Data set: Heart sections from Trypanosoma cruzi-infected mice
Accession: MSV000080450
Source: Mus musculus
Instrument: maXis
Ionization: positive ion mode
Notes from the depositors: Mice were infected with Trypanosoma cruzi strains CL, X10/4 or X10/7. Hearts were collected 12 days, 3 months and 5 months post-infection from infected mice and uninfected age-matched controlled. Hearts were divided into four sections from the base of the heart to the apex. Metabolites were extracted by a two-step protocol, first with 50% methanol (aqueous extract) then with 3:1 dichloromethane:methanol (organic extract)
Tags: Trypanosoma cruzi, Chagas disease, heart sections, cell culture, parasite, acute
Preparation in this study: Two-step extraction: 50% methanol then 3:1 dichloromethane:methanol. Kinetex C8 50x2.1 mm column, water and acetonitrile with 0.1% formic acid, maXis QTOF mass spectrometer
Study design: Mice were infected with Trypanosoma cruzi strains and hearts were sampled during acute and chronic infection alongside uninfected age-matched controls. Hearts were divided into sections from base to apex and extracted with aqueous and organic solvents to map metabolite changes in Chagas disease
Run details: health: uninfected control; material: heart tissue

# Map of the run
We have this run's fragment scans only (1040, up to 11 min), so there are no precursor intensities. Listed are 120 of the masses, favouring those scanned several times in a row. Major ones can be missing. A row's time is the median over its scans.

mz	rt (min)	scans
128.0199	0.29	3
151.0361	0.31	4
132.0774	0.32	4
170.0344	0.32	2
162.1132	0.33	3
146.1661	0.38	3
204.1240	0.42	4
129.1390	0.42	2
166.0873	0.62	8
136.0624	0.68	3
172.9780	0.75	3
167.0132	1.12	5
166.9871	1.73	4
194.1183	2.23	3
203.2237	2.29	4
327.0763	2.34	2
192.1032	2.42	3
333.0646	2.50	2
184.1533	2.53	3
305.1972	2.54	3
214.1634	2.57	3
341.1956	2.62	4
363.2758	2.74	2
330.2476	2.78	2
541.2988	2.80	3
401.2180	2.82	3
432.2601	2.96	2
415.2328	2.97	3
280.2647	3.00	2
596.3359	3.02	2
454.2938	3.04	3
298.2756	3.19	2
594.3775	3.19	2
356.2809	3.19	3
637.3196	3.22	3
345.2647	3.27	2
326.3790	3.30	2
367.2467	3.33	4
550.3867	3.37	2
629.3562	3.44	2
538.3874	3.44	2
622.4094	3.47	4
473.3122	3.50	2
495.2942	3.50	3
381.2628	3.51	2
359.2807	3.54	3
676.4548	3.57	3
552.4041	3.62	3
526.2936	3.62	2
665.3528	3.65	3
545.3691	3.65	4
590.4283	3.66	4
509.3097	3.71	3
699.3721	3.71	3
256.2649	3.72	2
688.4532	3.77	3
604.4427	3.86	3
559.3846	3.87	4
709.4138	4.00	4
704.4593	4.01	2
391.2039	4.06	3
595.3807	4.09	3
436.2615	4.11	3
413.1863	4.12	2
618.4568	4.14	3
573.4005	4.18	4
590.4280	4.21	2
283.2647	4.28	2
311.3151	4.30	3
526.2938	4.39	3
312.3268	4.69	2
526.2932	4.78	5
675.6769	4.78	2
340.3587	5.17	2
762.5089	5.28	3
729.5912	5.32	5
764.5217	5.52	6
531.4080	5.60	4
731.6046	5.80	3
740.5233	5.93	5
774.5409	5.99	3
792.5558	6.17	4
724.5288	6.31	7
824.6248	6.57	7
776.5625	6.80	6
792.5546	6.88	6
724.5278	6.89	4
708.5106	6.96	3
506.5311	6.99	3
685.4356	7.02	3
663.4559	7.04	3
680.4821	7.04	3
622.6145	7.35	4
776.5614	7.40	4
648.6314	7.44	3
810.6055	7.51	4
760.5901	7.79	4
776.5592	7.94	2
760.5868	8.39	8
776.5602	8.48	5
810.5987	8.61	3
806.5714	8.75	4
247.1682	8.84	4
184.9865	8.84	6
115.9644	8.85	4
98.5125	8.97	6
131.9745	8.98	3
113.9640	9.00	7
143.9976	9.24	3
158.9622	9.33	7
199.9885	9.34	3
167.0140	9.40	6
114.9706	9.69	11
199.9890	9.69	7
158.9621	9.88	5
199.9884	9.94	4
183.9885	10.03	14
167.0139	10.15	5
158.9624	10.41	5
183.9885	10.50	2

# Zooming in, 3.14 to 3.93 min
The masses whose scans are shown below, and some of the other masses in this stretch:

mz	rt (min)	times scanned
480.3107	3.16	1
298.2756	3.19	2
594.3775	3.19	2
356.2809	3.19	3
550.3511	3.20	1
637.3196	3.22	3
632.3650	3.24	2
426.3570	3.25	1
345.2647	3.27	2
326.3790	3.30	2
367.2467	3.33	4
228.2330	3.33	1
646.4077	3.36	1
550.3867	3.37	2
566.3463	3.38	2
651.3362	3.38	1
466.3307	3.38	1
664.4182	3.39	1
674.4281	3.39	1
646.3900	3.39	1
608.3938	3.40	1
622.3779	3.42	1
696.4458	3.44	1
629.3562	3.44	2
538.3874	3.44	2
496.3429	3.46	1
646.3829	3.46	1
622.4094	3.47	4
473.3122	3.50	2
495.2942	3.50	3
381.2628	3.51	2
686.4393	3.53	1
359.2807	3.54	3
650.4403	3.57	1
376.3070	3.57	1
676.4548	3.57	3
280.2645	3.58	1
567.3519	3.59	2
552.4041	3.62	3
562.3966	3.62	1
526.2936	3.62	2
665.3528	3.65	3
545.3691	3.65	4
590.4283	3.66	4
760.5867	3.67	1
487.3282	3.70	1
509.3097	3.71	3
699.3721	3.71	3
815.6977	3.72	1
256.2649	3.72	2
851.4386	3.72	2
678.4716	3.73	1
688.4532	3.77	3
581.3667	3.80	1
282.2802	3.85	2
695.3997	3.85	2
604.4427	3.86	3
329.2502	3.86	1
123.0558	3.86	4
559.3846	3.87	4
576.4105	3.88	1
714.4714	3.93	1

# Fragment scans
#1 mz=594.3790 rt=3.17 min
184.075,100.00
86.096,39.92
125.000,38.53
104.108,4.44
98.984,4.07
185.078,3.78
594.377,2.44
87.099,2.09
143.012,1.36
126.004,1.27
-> Likely the lipid PC 21:1;O (C29H56NO9P, [M+H]+). This scan alone may not settle the call. Confidence 0.76.
Peaks:
86.096: C5H12N+
98.984: H4O4P+
104.108: C5H14NO+
594.377: precursor

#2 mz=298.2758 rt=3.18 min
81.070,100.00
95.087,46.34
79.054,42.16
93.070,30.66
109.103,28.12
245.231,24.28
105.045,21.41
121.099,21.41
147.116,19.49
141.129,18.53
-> Tentative composition C18H36NO2+. Confidence 0.89.
Peaks:
79.054: C6H7+
81.070: C6H9+
93.070: C7H9+
95.087: C7H11+
109.103: C8H13+ (C10H23NO2 lost)
141.129: C9H17O+ (C9H19NO lost)
147.116: C11H15+

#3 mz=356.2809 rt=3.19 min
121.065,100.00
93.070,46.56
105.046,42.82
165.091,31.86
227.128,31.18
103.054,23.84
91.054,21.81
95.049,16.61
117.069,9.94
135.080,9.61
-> Tentative composition C20H38NO4+. This scan alone may not settle the call. Confidence 0.77.
Peaks:
91.054: C7H7+
93.070: C7H9+
95.049: C6H7O+
103.054: C8H7+
117.069: C9H9+
121.065: C8H9O+
135.080: C9H11O+
165.091: C10H13O2+
227.128: C12H19O4+ (C8H19N lost)

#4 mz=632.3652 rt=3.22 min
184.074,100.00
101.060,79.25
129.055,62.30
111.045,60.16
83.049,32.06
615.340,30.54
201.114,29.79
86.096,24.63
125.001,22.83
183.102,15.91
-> Ranked ion formulas (unconfirmed): C31H54NO12+, score 0.57; C35H51N3NaO6+, score 0.11; C35H55NO7P+, score 0.09. If C31H54NO12+: fragments: 615.340 C31H51O12+, 201.114 C10H17O4+, 183.102 C10H15O3+, 129.055 C6H9O3+, 111.045 C6H7O2+, 101.060 C5H9O2+, 83.049 C5H7O+. Precursor loses NH3 to 615.340.

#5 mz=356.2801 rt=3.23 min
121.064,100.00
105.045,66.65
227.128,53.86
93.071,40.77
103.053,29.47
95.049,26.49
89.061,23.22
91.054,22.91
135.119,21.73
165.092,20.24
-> Tentative composition C20H38NO4+. Confidence 0.79.
Peaks:
91.054: C7H7+
93.071: C7H9+
95.049: C6H7O+
103.053: C8H7+
121.064: C8H9O+
165.092: C10H13O2+
227.128: C12H19O4+ (C8H19N lost)

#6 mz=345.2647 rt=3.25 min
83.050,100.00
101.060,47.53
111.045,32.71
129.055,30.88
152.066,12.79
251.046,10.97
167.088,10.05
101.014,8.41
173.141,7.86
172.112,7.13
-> Tentative composition C19H37O5+. Confidence 0.75.
Peaks:
83.050: C5H7O+
101.060: C5H9O2+
111.045: C6H7O2+
129.055: C6H9O3+

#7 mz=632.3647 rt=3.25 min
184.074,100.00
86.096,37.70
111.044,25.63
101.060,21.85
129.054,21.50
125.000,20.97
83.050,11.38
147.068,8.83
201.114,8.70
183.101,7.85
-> Ranked ion formulas (unconfirmed): C37H50N3O6+, score 0.14. Low-mass fragments fit 86.096 C5H12N+.

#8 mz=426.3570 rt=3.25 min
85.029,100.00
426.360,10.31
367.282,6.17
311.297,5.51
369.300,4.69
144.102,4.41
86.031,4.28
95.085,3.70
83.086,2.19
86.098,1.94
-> Composition C25H48NO4+; not identified further. Confidence 1.00. Likely class: Fatty Acyls.
Peaks:
85.029: C4H5O2+
144.102: C7H14NO2+
311.297: C20H39O2+ (C5H9NO2 lost)
367.282: C22H39O4+ (C3H9N lost)
369.300: C22H41O4+ (C3H7N lost)
426.360: precursor

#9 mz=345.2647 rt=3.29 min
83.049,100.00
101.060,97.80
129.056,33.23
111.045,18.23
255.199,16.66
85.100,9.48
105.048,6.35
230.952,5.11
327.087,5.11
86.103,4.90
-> Tentative composition C19H37O5+. Confidence 0.66.
Peaks:
83.049: C5H7O+
85.100: C6H13+
101.060: C5H9O2+
111.045: C6H7O2+
129.056: C6H9O3+

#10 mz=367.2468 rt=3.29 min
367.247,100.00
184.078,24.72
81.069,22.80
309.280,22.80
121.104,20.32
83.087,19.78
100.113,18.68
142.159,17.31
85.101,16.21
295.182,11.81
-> Tentative composition C19H36NaO5+. This ion alone may not settle the call.

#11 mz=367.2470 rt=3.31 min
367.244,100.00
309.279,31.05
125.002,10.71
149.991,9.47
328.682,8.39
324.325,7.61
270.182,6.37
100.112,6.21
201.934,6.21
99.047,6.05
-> Tentative composition C19H36NaO5+. This ion alone may not settle the call.

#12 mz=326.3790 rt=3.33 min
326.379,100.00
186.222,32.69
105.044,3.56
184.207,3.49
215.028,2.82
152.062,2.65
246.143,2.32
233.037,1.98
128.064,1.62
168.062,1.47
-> Tentative composition C22H48N+. Confidence 0.84.
Peaks:
184.207: C12H26N+ (C10H22 lost)
186.222: C12H28N+ (C10H20 lost)
326.379: precursor

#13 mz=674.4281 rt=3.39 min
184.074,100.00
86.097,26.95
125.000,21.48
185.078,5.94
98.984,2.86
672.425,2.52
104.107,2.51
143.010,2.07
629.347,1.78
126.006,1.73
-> Ranked ion formulas (unconfirmed): C36H61NNaO9+, score 0.09. Low-mass fragments fit 86.097 C5H12N+.

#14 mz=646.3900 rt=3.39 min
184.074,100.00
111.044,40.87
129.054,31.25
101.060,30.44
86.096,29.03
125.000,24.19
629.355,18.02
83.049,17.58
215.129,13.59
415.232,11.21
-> Ranked ion formulas (unconfirmed): C34H57NNaO9+, score 0.09. Low-mass fragments fit 86.096 C5H12N+.

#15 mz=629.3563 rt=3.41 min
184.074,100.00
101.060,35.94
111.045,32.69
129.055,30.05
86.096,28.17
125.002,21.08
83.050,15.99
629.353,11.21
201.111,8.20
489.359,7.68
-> Low-mass fragments fit 86.096 C5H12N+.

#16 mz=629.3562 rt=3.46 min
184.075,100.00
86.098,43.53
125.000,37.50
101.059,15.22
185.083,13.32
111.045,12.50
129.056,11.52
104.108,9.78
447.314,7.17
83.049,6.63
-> Low-mass fragments fit 104.108 C5H14NO+, 86.098 C5H12N+.

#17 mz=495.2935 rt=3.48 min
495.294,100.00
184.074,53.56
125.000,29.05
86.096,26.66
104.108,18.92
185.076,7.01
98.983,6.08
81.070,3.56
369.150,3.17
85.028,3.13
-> Low-mass fragments fit 104.108 C5H14NO+, 86.096 C5H12N+. Possible markers: 104.108 (choline).

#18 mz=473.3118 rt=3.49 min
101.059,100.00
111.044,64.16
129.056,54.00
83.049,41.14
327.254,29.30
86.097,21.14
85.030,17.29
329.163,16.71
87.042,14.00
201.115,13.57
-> Precursor loses C6H10O4 to 327.254. Low-mass fragments fit 86.097 C5H12N+, 85.030 C4H5O2+.

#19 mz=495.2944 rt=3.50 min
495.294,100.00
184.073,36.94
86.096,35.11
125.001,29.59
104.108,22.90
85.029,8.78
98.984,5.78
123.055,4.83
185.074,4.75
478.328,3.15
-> Low-mass fragments fit 104.108 C5H14NO+, 86.096 C5H12N+. Possible markers: 104.108 (choline).

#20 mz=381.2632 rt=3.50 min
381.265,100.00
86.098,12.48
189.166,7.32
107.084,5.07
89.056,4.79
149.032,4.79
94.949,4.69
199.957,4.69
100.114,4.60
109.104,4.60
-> No annotation.

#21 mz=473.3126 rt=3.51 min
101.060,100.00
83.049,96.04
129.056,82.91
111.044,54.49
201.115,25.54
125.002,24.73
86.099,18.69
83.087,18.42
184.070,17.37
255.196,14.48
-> Low-mass fragments fit 83.087 C6H11+.

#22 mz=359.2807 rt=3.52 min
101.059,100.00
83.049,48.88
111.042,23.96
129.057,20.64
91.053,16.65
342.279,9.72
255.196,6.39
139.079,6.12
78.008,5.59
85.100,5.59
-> Ranked ion formulas (unconfirmed): C21H35N4O+, score 0.08. Low-mass fragments fit 85.100 C6H13+.

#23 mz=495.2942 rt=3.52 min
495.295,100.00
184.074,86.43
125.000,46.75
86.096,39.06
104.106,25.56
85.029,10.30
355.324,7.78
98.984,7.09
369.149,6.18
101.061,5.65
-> Low-mass fragments fit 104.106 C5H14NO+, 86.096 C5H12N+, 85.029 C4H5O2+. Possible markers: 104.106 (choline).

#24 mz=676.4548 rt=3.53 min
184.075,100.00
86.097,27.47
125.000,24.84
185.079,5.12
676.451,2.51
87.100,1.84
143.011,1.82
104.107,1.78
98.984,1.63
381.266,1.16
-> Tentative composition C35H67NO9P+.
Peaks:
86.097: C5H12N+

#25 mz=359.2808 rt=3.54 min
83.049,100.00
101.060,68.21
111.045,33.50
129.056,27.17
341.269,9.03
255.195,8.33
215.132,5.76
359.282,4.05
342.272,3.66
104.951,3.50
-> Tentative composition C20H39O5+. Confidence 0.55.
Peaks:
83.049: C5H7O+
101.060: C5H9O2+
111.045: C6H7O2+
129.056: C6H9O3+
255.195: C15H27O3+ (C5H12O2 lost)
341.269: C20H37O4+ (H2O lost)
359.282: precursor

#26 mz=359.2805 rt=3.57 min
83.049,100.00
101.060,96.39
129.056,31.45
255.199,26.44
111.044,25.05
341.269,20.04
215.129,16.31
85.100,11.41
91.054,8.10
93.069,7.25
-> Ranked ion formulas (unconfirmed): C20H39O5+, score 0.78; C21H35N4O+, score 0.20. The first would be C20H38O5 as [M+H]+. If C20H39O5+: assigned ions: 341.269 C20H37O4+, 215.129 C11H19O4+, 129.056 C6H9O3+, 111.044 C6H7O2+, 101.060 C5H9O2+, 93.069 C7H9+, 91.054 C7H7+, 85.100 C6H13+, 83.049 C5H7O+. Precursor loses H2O to 341.269.

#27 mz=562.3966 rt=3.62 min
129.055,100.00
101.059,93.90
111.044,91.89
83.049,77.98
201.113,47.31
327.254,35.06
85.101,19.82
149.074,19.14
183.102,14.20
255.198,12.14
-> Likely formula C29H52O9 ([M+NH4]+, ion C29H56NO9+). Confidence 0.92.
Peaks:
83.049: C5H7O+
85.101: C6H13+
101.059: C5H9O2+
111.044: C6H7O2+
129.055: C6H9O3+
183.102: C10H15O3+
201.113: C10H17O4+
327.254: C19H35O4+

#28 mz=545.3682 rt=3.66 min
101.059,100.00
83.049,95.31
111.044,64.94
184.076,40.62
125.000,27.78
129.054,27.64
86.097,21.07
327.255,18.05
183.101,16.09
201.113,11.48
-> Elutes with scan 27, and together they fit one molecule, C29H52O9, as [M+NH4]+ there and [M+H]+ here. Going by this scan only: Low-mass fragments fit 86.097 C5H12N+.

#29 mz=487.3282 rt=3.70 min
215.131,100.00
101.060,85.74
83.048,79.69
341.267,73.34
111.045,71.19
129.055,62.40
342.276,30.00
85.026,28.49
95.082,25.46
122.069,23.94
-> Precursor loses C6H10O4 to 341.267.

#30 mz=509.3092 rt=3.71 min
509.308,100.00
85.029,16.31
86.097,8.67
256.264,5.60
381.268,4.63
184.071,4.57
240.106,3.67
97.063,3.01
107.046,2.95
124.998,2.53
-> Low-mass fragments fit 86.097 C5H12N+.

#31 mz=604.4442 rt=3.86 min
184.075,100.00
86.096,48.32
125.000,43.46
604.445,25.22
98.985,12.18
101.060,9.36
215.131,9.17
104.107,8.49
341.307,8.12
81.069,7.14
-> Low-mass fragments fit 104.107 C5H14NO+, 86.096 C5H12N+.

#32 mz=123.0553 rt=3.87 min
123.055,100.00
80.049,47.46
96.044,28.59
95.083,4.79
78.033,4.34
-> Likely Nicotinamide, NC(=O)c1cccnc1 (C6H6N2O, [M+H]+). Confidence 0.89.
Peaks:
78.033: C5H4N+ (CH3NO lost)
80.049: C5H6N+ (HNCO lost)
96.044: C5H6NO+ (HCN lost)
123.055: precursor
Chance of each structure for C6H6N2O [M+H]+:
Nicotinamide, NC(=O)c1cccnc1: 89%
not listed: 11%

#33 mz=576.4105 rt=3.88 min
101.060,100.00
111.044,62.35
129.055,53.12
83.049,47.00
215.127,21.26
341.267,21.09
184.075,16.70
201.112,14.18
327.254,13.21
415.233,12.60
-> Likely formula C30H54O9 ([M+NH4]+, ion C30H58NO9+). Confidence 0.96.
Peaks:
83.049: C5H7O+
101.060: C5H9O2+
111.044: C6H7O2+
129.055: C6H9O3+
201.112: C10H17O4+
215.127: C11H19O4+
327.254: C19H35O4+
341.267: C20H37O4+

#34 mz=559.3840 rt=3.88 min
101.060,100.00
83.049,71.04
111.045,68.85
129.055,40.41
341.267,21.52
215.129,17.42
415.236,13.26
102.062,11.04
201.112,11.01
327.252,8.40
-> Appears at about the same time as scan 33, and together they fit one molecule, C30H54O9, as [M+NH4]+ there and [M+H]+ here. That would make the ion C30H55O9+.
Peaks:
83.049: C5H7O+
101.060: C5H9O2+
111.045: C6H7O2+
129.055: C6H9O3+
201.112: C10H17O4+
215.129: C11H19O4+
327.252: C19H35O4+
341.267: C20H37O4+
415.236: C21H35O8+ (C9H20O lost)

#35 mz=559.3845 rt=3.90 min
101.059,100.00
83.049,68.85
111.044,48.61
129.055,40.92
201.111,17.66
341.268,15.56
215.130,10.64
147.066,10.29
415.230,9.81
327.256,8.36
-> Elutes with scan 33, and the two masses fit one molecule, C30H54O9, as [M+NH4]+ there and [M+H]+ here. That would make the ion C30H55O9+.
Peaks:
83.049: C5H7O+
101.059: C5H9O2+
111.044: C6H7O2+
129.055: C6H9O3+
147.066: C6H11O4+
201.111: C10H17O4+
215.130: C11H19O4+
327.256: C19H35O4+
341.268: C20H37O4+
415.230: C21H35O8+ (C9H20O lost)

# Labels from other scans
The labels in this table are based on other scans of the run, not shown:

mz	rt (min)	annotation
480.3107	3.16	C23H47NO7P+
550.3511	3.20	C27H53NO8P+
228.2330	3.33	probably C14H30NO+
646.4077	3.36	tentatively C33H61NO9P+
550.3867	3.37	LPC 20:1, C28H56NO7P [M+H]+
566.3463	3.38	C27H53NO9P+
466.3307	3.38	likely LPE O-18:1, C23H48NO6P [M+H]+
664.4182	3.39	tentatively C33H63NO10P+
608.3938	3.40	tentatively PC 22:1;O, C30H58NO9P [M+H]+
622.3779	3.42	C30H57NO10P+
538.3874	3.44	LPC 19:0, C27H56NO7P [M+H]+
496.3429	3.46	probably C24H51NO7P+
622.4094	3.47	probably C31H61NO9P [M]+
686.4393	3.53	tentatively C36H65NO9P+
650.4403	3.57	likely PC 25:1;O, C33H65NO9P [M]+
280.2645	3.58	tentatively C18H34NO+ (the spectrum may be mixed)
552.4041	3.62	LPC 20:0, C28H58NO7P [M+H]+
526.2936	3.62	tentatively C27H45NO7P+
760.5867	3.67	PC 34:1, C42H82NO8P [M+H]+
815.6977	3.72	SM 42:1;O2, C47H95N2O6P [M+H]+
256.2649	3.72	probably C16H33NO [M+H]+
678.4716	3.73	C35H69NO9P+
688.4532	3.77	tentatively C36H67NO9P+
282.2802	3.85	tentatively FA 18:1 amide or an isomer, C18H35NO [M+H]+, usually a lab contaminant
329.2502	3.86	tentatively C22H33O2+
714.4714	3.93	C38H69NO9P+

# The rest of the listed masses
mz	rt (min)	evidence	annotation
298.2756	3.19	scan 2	tentatively C18H36NO2+
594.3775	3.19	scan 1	likely PC 21:1;O, C29H56NO9P [M+H]+
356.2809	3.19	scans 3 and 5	tentatively C20H38NO4+
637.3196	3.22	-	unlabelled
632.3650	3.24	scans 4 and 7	unlabelled
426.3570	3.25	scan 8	C25H48NO4+
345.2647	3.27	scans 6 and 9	tentatively C19H37O5+
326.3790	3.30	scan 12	tentatively C22H48N+
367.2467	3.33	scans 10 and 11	tentatively C19H36NaO5+
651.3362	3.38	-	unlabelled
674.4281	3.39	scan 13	unlabelled
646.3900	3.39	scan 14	unlabelled
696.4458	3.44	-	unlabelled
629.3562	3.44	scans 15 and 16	unlabelled
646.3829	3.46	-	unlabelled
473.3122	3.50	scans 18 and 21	unlabelled
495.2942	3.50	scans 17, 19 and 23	unlabelled
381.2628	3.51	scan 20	unlabelled
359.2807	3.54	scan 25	tentatively C20H39O5+
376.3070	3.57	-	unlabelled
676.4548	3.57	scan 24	tentatively C35H67NO9P+
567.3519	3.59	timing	probably [M+Na]+ of the molecule that gives 562.3966 (C29H52O9)
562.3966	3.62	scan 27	probably C29H52O9 [M+NH4]+
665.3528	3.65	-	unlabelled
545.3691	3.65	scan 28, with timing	probably [M+H]+ of the molecule that gives 562.3966 (C29H52O9)
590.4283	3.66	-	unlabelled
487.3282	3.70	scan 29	unlabelled
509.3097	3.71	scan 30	unlabelled
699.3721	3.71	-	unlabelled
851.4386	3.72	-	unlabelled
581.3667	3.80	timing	probably [M+Na]+ of the molecule that gives 559.3846 (C30H54O9)
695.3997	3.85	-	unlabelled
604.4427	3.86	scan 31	unlabelled
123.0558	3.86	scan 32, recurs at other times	likely Nicotinamide, C6H6N2O [M+H]+ (perhaps background, or a peak's tail)
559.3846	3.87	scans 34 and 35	probably C30H54O9 [M+H]+
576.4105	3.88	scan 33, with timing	probably [M+NH4]+ of the molecule that gives 559.3846 (C30H54O9)

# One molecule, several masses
- At 3.62 min, 3 masses probably come from one molecule, C29H52O9: 562.3966 [M+NH4]+, 545.3691 [M+H]+ and 567.3519 [M+Na]+.
- At 3.87 min, 3 masses probably come from one molecule, C30H54O9: 559.3846 [M+H]+, 581.3667 [M+Na]+ and 576.4105 [M+NH4]+.